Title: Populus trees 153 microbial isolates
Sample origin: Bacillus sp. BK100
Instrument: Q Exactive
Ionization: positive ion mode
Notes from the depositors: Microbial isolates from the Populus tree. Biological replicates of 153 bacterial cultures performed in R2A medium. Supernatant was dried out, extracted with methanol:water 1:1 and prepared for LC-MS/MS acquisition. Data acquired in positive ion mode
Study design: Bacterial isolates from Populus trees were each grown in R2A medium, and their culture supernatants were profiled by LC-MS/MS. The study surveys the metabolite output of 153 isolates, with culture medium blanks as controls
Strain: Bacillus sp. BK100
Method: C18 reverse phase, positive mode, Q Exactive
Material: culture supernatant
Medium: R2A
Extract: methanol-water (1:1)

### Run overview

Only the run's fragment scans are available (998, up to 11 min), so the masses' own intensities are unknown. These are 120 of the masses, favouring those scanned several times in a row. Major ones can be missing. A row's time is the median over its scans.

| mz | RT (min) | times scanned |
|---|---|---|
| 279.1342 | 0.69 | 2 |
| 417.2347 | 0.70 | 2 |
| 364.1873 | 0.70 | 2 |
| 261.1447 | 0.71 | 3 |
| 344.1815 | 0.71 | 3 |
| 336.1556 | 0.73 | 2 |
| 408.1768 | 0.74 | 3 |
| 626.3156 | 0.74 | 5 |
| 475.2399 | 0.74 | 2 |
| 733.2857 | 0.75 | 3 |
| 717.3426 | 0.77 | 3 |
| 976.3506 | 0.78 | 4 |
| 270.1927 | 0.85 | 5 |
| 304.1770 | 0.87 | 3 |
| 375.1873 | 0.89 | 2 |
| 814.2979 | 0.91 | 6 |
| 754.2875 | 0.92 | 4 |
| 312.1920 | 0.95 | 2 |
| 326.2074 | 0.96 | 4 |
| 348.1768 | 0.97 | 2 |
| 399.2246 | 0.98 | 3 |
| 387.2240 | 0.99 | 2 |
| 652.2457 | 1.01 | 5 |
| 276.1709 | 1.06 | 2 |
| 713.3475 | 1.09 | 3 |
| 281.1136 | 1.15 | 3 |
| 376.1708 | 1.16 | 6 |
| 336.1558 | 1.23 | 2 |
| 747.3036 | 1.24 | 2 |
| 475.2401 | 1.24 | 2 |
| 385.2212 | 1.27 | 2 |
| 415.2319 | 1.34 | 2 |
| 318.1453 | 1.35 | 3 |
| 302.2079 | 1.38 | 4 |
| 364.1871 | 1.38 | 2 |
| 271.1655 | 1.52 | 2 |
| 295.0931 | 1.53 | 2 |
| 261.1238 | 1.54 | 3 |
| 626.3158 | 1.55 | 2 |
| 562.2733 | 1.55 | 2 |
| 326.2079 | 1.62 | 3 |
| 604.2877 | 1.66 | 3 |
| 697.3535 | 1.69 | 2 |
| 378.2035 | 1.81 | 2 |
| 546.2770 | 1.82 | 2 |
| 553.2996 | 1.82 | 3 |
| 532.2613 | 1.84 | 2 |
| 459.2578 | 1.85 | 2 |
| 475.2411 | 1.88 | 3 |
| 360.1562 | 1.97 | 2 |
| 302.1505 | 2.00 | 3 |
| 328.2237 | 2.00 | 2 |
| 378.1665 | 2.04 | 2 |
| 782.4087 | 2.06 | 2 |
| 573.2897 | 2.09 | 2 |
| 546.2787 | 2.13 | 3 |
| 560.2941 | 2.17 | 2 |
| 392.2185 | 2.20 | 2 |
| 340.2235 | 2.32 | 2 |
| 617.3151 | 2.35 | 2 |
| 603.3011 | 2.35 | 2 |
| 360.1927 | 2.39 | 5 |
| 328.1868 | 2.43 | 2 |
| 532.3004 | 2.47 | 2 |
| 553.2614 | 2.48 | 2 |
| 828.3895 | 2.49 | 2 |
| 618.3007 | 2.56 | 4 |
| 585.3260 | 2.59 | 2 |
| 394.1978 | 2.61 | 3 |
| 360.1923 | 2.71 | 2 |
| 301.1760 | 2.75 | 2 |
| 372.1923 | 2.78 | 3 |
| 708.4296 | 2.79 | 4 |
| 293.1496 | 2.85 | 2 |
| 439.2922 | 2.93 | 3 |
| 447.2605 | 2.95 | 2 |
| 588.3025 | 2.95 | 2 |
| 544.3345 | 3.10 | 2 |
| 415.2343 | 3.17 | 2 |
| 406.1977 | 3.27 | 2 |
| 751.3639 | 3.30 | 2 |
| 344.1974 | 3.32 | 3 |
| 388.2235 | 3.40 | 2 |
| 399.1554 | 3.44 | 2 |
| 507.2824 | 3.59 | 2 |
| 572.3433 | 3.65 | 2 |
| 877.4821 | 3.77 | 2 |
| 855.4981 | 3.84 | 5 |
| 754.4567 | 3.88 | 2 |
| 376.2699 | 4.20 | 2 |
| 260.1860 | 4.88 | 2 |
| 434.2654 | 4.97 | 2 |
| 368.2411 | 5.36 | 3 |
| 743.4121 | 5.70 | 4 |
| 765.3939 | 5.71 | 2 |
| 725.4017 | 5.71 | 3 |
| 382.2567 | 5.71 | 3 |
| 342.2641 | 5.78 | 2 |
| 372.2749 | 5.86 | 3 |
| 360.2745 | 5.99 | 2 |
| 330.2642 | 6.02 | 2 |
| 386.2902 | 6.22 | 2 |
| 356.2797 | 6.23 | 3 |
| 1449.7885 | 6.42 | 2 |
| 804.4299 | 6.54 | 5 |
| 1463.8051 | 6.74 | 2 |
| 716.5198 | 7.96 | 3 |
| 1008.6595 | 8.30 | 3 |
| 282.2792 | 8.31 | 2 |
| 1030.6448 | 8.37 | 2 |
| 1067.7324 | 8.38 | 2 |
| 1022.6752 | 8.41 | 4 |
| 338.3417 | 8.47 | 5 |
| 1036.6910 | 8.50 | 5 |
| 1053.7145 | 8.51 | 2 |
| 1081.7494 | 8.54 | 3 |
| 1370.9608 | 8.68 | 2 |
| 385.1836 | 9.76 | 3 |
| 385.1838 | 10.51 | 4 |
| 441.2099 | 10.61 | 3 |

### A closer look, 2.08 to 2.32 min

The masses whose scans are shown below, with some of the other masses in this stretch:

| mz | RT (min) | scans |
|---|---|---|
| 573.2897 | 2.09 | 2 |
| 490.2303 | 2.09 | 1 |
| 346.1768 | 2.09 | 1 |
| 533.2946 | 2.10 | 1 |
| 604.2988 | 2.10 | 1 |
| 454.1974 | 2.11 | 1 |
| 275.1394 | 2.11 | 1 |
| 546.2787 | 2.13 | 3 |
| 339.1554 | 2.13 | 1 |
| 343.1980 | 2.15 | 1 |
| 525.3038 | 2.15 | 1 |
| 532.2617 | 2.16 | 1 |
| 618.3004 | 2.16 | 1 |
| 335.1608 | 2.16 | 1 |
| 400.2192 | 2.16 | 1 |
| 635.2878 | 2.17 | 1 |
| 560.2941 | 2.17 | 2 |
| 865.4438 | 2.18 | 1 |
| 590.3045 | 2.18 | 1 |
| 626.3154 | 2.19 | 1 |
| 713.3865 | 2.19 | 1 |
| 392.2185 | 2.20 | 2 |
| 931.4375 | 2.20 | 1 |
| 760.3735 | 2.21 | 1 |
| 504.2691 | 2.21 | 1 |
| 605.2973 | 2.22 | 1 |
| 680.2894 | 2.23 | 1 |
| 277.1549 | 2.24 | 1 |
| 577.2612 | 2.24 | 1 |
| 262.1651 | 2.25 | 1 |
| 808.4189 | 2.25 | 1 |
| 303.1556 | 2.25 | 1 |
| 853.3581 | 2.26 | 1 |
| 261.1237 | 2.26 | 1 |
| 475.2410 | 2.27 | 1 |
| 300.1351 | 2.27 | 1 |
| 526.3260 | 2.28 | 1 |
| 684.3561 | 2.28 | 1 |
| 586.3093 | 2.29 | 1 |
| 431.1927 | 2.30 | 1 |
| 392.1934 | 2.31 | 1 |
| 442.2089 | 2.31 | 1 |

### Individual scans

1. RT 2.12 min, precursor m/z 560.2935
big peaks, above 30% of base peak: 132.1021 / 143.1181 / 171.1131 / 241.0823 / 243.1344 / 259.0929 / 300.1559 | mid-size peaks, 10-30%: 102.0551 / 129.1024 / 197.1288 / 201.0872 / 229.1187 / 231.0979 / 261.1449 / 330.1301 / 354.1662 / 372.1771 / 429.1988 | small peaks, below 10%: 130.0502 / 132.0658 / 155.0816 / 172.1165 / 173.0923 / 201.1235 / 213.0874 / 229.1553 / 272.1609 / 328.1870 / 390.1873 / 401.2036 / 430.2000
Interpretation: Tentative composition C24H42N5O10+. This scan alone may not settle the call. Confidence 0.72.
Peak assignments:
  102.0551 = C4H8NO2+
  130.0502 = C5H8NO3+
  132.0658 = C5H10NO3+
  132.1021 = C6H14NO2+
  143.1181 = C7H15N2O+
  155.0816 = C7H11N2O2+
  171.1131 = C8H15N2O2+
  173.0923 = C7H13N2O3+
  197.1288 = C10H17N2O2+
  201.0872 = C8H13N2O4+
  201.1235 = C9H17N2O3+
  213.0874 = C9H13N2O4+
  229.1187 = C10H17N2O4+
  229.1553 = C11H21N2O3+
  231.0979 = C9H15N2O5+
  241.0823 = C10H13N2O5+
  243.1344 = C11H19N2O4+
  259.0929 = C10H15N2O6+
  261.1449 = C11H21N2O5+
  272.1609 = C12H22N3O4+
  300.1559 = C13H22N3O5+
  328.1870 = C15H26N3O5+
  330.1301 = C13H20N3O7+
  354.1662 = C16H24N3O6+
  372.1771 = C16H26N3O7+
  390.1873 = C16H28N3O8+
  401.2036 = C17H29N4O7+
  429.1988 = C18H29N4O8+

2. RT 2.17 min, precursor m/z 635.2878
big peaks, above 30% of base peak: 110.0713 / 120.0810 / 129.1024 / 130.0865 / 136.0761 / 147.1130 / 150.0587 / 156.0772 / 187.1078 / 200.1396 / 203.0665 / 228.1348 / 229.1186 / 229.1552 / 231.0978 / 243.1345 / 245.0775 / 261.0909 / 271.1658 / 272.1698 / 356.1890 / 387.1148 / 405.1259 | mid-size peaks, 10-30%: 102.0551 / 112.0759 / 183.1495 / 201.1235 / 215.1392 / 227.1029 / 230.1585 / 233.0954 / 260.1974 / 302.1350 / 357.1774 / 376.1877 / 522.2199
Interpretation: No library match. Formula: undetermined. Fragments with one fitting formula: 156.0772 C6H10N3O2+, 147.1130 C6H15N2O2+, 136.0761 C8H10NO+, 130.0865 C6H12NO2+, 112.0759 C6H10NO+, 110.0713 C5H8N3+, 102.0551 C4H8NO2+. Commonly read as 136.0761 (tyrosine immonium), 110.0713 (histidine immonium), though other structures fit.

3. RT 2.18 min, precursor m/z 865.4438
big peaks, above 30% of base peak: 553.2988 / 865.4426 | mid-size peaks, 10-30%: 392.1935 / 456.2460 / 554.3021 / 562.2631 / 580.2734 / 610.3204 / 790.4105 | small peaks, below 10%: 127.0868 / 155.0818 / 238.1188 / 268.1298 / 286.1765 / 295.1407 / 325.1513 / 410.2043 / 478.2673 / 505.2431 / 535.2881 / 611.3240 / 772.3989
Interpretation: Tentative composition C38H61N10O13+. Confidence 0.64.
Peak assignments:
  127.0868 = C6H11N2O+
  155.0818 = C7H11N2O2+
  238.1188 = C11H16N3O3+
  268.1298 = C12H18N3O4+
  286.1765 = C13H24N3O4+
  295.1407 = C13H19N4O4+
  505.2431 = C27H37O9+
  772.3989 = C36H54N9O10+ (C2H7NO3 lost)
  790.4105 = C36H56N9O11+ (C2H5NO2 lost)
  865.4426 = C38H61N10O13+ (precursor)

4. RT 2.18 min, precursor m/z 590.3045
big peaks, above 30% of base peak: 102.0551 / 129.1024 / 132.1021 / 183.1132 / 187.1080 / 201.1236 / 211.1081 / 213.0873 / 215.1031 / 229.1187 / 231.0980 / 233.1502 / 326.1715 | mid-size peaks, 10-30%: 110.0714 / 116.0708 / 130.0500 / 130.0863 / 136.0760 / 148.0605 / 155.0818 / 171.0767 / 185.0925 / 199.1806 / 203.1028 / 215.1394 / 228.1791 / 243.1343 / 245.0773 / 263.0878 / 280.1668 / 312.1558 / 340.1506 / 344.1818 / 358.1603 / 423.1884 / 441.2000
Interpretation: Tentative composition C25H44N5O11+. Another ion of the same compound would help confirm this. Confidence 0.70.
Peak assignments:
  102.0551 = C4H8NO2+
  110.0714 = C5H8N3+
  116.0708 = C5H10NO2+
  130.0500 = C5H8NO3+
  130.0863 = C6H12NO2+
  132.1021 = C6H14NO2+
  136.0760 = C8H10NO+
  148.0605 = C5H10NO4+
  155.0818 = C7H11N2O2+
  171.0767 = C7H11N2O3+
  183.1132 = C9H15N2O2+
  185.0925 = C8H13N2O3+
  187.1080 = C8H15N2O3+
  199.1806 = C11H23N2O+
  201.1236 = C9H17N2O3+
  203.1028 = C8H15N2O4+
  211.1081 = C10H15N2O3+
  213.0873 = C9H13N2O4+
  215.1031 = C9H15N2O4+
  215.1394 = C10H19N2O3+
  229.1187 = C10H17N2O4+
  231.0980 = C9H15N2O5+
  233.1502 = C10H21N2O4+
  243.1343 = C11H19N2O4+
  245.0773 = C9H13N2O6+
  263.0878 = C9H15N2O7+
  280.1668 = C14H22N3O3+
  312.1558 = C14H22N3O5+
  326.1715 = C15H24N3O5+
  340.1506 = C15H22N3O6+
  344.1818 = C15H26N3O6+
  358.1603 = C15H24N3O7+
  423.1884 = C21H29NO8+•

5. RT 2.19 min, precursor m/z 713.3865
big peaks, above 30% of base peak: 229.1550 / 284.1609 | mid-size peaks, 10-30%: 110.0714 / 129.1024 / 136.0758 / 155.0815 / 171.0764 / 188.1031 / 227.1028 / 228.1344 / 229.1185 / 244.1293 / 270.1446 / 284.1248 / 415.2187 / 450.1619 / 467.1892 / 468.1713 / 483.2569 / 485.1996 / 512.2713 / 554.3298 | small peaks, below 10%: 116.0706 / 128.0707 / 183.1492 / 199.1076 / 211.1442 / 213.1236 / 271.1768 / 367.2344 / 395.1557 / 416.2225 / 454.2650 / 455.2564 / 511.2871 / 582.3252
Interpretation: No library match. Formula: undetermined. Fragments with one fitting formula: 171.0764 C7H11N2O3+, 155.0815 C7H11N2O2+, 136.0758 C8H10NO+, 128.0707 C6H10NO2+, 116.0706 C5H10NO2+, 110.0714 C5H8N3+.

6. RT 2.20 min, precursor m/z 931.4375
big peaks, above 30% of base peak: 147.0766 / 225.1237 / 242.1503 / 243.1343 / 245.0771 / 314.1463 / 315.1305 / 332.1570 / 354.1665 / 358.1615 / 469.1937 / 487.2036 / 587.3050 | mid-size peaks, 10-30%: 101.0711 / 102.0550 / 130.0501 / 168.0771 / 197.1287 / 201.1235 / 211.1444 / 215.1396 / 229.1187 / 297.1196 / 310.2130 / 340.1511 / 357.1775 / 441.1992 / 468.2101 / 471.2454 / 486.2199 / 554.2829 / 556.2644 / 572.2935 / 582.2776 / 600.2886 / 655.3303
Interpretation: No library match. Formula: undetermined. Fragments with one fitting formula: 168.0771 C7H10N3O2+, 147.0766 C5H11N2O3+, 130.0501 C5H8NO3+, 102.0550 C4H8NO2+, 101.0711 C4H9N2O+.

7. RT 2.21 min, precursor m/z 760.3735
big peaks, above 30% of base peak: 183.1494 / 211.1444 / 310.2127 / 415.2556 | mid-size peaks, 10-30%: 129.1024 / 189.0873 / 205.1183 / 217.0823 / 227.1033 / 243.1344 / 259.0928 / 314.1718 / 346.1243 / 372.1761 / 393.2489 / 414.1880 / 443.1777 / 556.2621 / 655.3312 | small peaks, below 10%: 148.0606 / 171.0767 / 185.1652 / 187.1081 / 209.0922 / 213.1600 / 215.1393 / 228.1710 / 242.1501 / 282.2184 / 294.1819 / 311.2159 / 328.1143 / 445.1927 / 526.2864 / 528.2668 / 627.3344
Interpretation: Tentative composition C32H54N7O14+. Another ion of the same compound would help confirm this. Confidence 0.51.
Peak assignments:
  148.0606 = C5H10NO4+
  171.0767 = C7H11N2O3+
  183.1494 = C10H19N2O+
  185.1652 = C10H21N2O+
  187.1081 = C8H15N2O3+
  189.0873 = C7H13N2O4+
  205.1183 = C8H17N2O4+
  209.0922 = C10H13N2O3+
  211.1444 = C11H19N2O2+
  213.1600 = C11H21N2O2+
  215.1393 = C10H19N2O3+
  217.0823 = C8H13N2O5+
  228.1710 = C11H22N3O2+
  242.1501 = C11H20N3O3+
  243.1344 = C11H19N2O4+
  259.0928 = C10H15N2O6+
  282.2184 = C15H28N3O2+
  294.1819 = C15H24N3O3+
  310.2127 = C16H28N3O3+
  328.1143 = C13H18N3O7+
  346.1243 = C13H20N3O8+
  655.3312 = C29H47N6O11+

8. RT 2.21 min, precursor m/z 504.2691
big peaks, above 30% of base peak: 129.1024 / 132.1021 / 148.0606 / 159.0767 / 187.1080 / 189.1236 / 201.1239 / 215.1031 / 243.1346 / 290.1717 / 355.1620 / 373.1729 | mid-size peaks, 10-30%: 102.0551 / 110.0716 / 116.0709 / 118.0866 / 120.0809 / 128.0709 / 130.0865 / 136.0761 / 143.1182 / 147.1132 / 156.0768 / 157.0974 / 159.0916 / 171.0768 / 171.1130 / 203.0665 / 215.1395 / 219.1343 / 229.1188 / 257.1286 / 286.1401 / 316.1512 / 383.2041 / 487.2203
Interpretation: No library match. Formula: undetermined. Fragments with one fitting formula: 171.1130 C8H15N2O2+, 171.0768 C7H11N2O3+, 159.0916 C10H11N2+, 159.0767 C6H11N2O3+, 157.0974 C7H13N2O2+, 156.0768 C6H10N3O2+, 148.0606 C5H10NO4+, 147.1132 C6H15N2O2+, 143.1182 C7H15N2O+, 136.0761 C8H10NO+, 132.1021 C6H14NO2+, 130.0865 C6H12NO2+, 128.0709 C6H10NO2+, 118.0866 C5H12NO2+, 116.0709 C5H10NO2+, 110.0716 C5H8N3+, 102.0551 C4H8NO2+. Commonly read as 159.0916 (tryptophan immonium), 136.0761 (tyrosine immonium), 110.0716 (histidine immonium), though other structures fit.

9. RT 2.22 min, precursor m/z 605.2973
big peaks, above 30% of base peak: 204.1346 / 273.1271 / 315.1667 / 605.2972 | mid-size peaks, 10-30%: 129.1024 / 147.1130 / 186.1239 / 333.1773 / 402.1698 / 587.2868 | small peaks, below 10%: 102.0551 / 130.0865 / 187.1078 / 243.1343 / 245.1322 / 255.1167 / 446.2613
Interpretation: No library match. Tentative formulas, best first: C33H41N4O7+, score 0.42; C25H45N6O9S+, score 0.15. Neutral losses: H2O to 587.2868. Fragments with one fitting formula: 147.1130 C6H15N2O2+, 130.0865 C6H12NO2+, 102.0551 C4H8NO2+.

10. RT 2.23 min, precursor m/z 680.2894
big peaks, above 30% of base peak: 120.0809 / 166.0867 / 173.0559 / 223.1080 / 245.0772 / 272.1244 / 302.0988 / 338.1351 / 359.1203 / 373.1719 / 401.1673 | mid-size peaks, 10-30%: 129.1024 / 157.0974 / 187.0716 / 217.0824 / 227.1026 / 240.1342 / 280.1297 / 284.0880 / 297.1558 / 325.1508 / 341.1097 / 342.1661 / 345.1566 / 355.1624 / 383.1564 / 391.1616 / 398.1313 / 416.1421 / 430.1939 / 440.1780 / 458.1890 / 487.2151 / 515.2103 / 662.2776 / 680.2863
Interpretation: Tentative composition C32H43N5NaO10+. Another ion of the same compound would help confirm this. Confidence 0.81.
Peak assignments:
  157.0974 = C7H13N2O2+
  166.0867 = C9H12NO2+
  173.0559 = C6H9N2O4+
  187.0716 = C7H11N2O4+
  217.0824 = C8H13N2O5+
  223.1080 = C11H15N2O3+
  227.1026 = C10H15N2O4+
  240.1342 = C11H18N3O3+
  245.0772 = C9H13N2O6+
  272.1244 = C11H18N3O5+
  280.1297 = C13H18N3O4+
  284.0880 = C11H14N3O6+
  297.1558 = C13H21N4O4+
  302.0988 = C11H16N3O7+
  325.1508 = C14H21N4O5+
  338.1351 = C15H20N3O6+
  341.1097 = C13H17N4O7+
  342.1661 = C15H24N3O6+
  345.1566 = C17H21N4O4+
  359.1203 = C13H19N4O8+
  373.1719 = C15H25N4O7+
  383.1564 = C16H23N4O7+
  398.1313 = C15H20N5O8+
  401.1673 = C16H25N4O8+
  440.1780 = C18H26N5O8+
  515.2103 = C23H32N4NaO8+
  680.2863 = C32H43N5NaO10+ (precursor)

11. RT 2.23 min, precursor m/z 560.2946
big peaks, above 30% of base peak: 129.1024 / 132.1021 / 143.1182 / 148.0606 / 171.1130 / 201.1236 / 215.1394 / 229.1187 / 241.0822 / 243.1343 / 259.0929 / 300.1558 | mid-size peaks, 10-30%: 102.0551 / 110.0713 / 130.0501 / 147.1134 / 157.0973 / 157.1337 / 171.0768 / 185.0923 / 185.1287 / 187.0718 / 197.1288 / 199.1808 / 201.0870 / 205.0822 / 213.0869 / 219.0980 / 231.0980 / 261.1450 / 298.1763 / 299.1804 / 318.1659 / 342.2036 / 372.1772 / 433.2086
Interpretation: Tentative composition C24H42N5O10+. This scan alone may not settle the call. Confidence 0.73.
Peak assignments:
  102.0551 = C4H8NO2+
  110.0713 = C5H8N3+
  130.0501 = C5H8NO3+
  132.1021 = C6H14NO2+
  143.1182 = C7H15N2O+
  147.1134 = C6H15N2O2+
  148.0606 = C5H10NO4+
  157.0973 = C7H13N2O2+
  157.1337 = C8H17N2O+
  171.0768 = C7H11N2O3+
  171.1130 = C8H15N2O2+
  185.0923 = C8H13N2O3+
  185.1287 = C9H17N2O2+
  187.0718 = C7H11N2O4+
  197.1288 = C10H17N2O2+
  199.1808 = C11H23N2O+
  201.0870 = C8H13N2O4+
  201.1236 = C9H17N2O3+
  205.0822 = C7H13N2O5+
  213.0869 = C9H13N2O4+
  215.1394 = C10H19N2O3+
  219.0980 = C8H15N2O5+
  229.1187 = C10H17N2O4+
  231.0980 = C9H15N2O5+
  241.0822 = C10H13N2O5+
  243.1343 = C11H19N2O4+
  259.0929 = C10H15N2O6+
  261.1450 = C11H21N2O5+
  298.1763 = C14H24N3O4+
  300.1558 = C13H22N3O5+
  318.1659 = C13H24N3O6+
  342.2036 = C16H28N3O5+
  372.1772 = C16H26N3O7+

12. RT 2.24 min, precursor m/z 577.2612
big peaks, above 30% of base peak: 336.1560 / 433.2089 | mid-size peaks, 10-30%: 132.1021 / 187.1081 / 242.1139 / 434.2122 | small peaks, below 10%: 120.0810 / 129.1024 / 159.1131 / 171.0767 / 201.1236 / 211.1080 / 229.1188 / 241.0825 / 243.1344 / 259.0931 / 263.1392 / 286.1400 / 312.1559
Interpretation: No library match. Formula: undetermined. Fragments with one fitting formula: 171.0767 C7H11N2O3+, 159.1131 C7H15N2O2+, 132.1021 C6H14NO2+.

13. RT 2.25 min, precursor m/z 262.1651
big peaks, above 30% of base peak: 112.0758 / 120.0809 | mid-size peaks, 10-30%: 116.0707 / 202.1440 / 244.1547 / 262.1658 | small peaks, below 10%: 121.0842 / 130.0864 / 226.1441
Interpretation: Likely formula C12H23NO5 ([M+H]+, ion C12H24NO5+). Confidence 0.88.
Peak assignments:
  112.0758 = C6H10NO+
  116.0707 = C5H10NO2+
  130.0864 = C6H12NO2+
  202.1440 = C10H20NO3+ (C2H4O2 lost)
  226.1441 = C12H20NO3+ (2 H2O lost)
  244.1547 = C12H22NO4+ (H2O lost)
  262.1658 = C12H24NO5+ (precursor)

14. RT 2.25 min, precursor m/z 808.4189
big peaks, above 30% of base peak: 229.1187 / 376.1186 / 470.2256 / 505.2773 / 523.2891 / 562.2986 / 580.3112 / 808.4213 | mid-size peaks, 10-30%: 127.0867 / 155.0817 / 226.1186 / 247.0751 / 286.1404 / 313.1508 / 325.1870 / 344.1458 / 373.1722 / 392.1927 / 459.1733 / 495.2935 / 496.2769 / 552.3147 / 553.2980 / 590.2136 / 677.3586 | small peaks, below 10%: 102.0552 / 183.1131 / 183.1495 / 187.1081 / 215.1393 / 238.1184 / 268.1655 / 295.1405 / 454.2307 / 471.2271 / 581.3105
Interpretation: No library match. Formula: undetermined. Fragments with one fitting formula: 155.0817 C7H11N2O2+, 127.0867 C6H11N2O+, 102.0552 C4H8NO2+.

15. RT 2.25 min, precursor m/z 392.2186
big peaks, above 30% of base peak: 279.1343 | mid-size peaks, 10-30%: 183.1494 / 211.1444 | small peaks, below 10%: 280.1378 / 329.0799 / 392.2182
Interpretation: Tentatively Ile-Pro-Tyr, CCC(C)C(N)C(=O)N1CCCC1C(=O)NC(Cc1ccc(O)cc1)C(=O)O or a related isomer (C20H29N3O5, [M+H]+). Confidence 0.52. Likely class: Carboxylic acids and derivatives.
Peak assignments:
  183.1494 = C10H19N2O+
  211.1444 = C11H19N2O2+
  279.1343 = C14H19N2O4+
  392.2182 = C20H30N3O5+ (precursor)
Possible structures for C20H29N3O5 [M+H]+ (probability):
  Ile-Pro-Tyr, CCC(C)C(N)C(=O)N1CCCC1C(=O)NC(Cc1ccc(O)cc1)C(=O)O: 0.16
  Leu-Pro-Tyr, CC(C)CC(N)C(=O)N1CCCC1C(=O)NC(Cc1ccc(O)cc1)C(=O)O: 0.11
  not listed: 0.73

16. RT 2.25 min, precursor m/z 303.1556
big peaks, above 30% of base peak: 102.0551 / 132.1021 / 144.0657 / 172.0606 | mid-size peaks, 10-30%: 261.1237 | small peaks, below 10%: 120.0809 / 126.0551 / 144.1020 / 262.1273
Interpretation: Likely formula C13H22N2O6 ([M+H]+, ion C13H23N2O6+). Confidence 1.00.
Peak assignments:
  102.0551 = C4H8NO2+
  126.0551 = C6H8NO2+
  132.1021 = C6H14NO2+
  144.0657 = C6H10NO3+
  144.1020 = C7H14NO2+
  172.0606 = C7H10NO4+

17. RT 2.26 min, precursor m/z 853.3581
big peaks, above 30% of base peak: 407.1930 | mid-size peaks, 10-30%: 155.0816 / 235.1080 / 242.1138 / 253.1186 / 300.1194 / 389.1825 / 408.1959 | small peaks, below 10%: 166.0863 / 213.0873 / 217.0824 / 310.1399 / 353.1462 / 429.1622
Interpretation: Tentative composition C36H53N8O16+. Confidence 0.53.
Peak assignments:
  155.0816 = C7H11N2O2+
  166.0863 = C9H12NO2+
  213.0873 = C9H13N2O4+
  217.0824 = C8H13N2O5+
  235.1080 = C12H15N2O3+
  242.1138 = C10H16N3O4+
  253.1186 = C12H17N2O4+
  300.1194 = C12H18N3O6+
  310.1399 = C14H20N3O5+

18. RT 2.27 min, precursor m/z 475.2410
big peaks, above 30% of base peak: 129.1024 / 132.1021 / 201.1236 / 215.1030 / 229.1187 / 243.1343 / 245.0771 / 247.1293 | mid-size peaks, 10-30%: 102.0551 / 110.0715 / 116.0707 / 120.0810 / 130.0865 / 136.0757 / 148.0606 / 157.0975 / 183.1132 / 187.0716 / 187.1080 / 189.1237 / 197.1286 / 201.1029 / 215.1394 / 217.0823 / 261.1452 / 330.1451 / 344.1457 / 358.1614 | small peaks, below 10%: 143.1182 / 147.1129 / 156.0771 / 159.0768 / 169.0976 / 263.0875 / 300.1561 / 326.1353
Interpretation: Likely formula C20H34N4O9 ([M+H]+, ion C20H35N4O9+). This scan alone may not settle the call. Confidence 0.85.
Peak assignments:
  102.0551 = C4H8NO2+
  110.0715 = C5H8N3+
  116.0707 = C5H10NO2+
  130.0865 = C6H12NO2+
  132.1021 = C6H14NO2+
  136.0757 = C8H10NO+
  143.1182 = C7H15N2O+
  147.1129 = C6H15N2O2+
  148.0606 = C5H10NO4+
  156.0771 = C6H10N3O2+
  157.0975 = C7H13N2O2+
  159.0768 = C6H11N2O3+
  169.0976 = C8H13N2O2+
  183.1132 = C9H15N2O2+
  187.0716 = C7H11N2O4+
  187.1080 = C8H15N2O3+
  189.1237 = C8H17N2O3+
  197.1286 = C10H17N2O2+
  201.1029 = C12H13N2O+
  201.1236 = C9H17N2O3+
  215.1030 = C9H15N2O4+
  215.1394 = C10H19N2O3+
  217.0823 = C8H13N2O5+
  229.1187 = C10H17N2O4+
  243.1343 = C11H19N2O4+
  245.0771 = C9H13N2O6+
  247.1293 = C10H19N2O5+
  261.1452 = C11H21N2O5+
  263.0875 = C9H15N2O7+
  300.1561 = C13H22N3O5+
  326.1353 = C14H20N3O6+
  330.1451 = C17H20N3O4+
  344.1457 = C14H22N3O7+
  358.1614 = C15H24N3O7+

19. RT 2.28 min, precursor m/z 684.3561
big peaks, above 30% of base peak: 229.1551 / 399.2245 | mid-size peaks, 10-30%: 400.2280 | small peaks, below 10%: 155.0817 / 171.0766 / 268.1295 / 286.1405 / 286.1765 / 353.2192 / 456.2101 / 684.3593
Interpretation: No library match. Tentative formulas, best first: C30H50N7O11+, score 0.13. Fragments with one fitting formula: 171.0766 C7H11N2O3+.

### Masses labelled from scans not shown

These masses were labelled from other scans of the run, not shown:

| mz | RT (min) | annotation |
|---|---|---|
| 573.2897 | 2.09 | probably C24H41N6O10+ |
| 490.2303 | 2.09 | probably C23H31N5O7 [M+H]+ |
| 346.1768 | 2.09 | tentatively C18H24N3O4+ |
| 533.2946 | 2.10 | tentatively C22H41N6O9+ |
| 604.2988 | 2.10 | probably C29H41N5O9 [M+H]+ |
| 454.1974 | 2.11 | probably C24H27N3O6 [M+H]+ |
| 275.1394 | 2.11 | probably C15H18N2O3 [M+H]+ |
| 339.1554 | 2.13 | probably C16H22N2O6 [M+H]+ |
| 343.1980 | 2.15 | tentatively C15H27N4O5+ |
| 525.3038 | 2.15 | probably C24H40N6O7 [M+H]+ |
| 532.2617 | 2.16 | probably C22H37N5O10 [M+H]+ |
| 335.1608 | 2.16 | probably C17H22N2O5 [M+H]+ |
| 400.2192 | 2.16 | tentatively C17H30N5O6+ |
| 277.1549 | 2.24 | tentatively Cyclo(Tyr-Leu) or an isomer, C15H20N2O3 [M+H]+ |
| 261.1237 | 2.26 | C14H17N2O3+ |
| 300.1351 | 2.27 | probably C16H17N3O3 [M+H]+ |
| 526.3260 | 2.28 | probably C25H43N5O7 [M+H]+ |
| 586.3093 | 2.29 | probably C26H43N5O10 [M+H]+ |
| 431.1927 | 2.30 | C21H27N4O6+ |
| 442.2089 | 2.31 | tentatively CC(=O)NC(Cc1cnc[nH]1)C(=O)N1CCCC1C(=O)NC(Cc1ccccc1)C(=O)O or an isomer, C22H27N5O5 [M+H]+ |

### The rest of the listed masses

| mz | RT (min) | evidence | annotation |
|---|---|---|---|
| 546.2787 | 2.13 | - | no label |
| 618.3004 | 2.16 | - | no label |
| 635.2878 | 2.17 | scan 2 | no label |
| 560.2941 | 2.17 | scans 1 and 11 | tentatively C24H42N5O10+ |
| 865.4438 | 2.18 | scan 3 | tentatively C38H61N10O13+ |
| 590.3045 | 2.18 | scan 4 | tentatively C25H44N5O11+ |
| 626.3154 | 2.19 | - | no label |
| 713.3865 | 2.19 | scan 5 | no label |
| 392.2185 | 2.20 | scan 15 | tentatively Ile-Pro-Tyr or an isomer, C20H29N3O5 [M+H]+ |
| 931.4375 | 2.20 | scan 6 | no label |
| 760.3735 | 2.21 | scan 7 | tentatively C32H54N7O14+ |
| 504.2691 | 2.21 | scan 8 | no label |
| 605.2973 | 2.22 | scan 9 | no label |
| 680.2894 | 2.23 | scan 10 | tentatively C32H43N5NaO10+ |
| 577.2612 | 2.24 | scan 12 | no label |
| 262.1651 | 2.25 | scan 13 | probably C12H23NO5 [M+H]+ |
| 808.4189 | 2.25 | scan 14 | no label |
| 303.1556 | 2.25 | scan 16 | probably C13H22N2O6 [M+H]+ |
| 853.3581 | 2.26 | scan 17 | tentatively C36H53N8O16+ |
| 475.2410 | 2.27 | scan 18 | probably C20H34N4O9 [M+H]+ |
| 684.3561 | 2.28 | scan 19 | no label |
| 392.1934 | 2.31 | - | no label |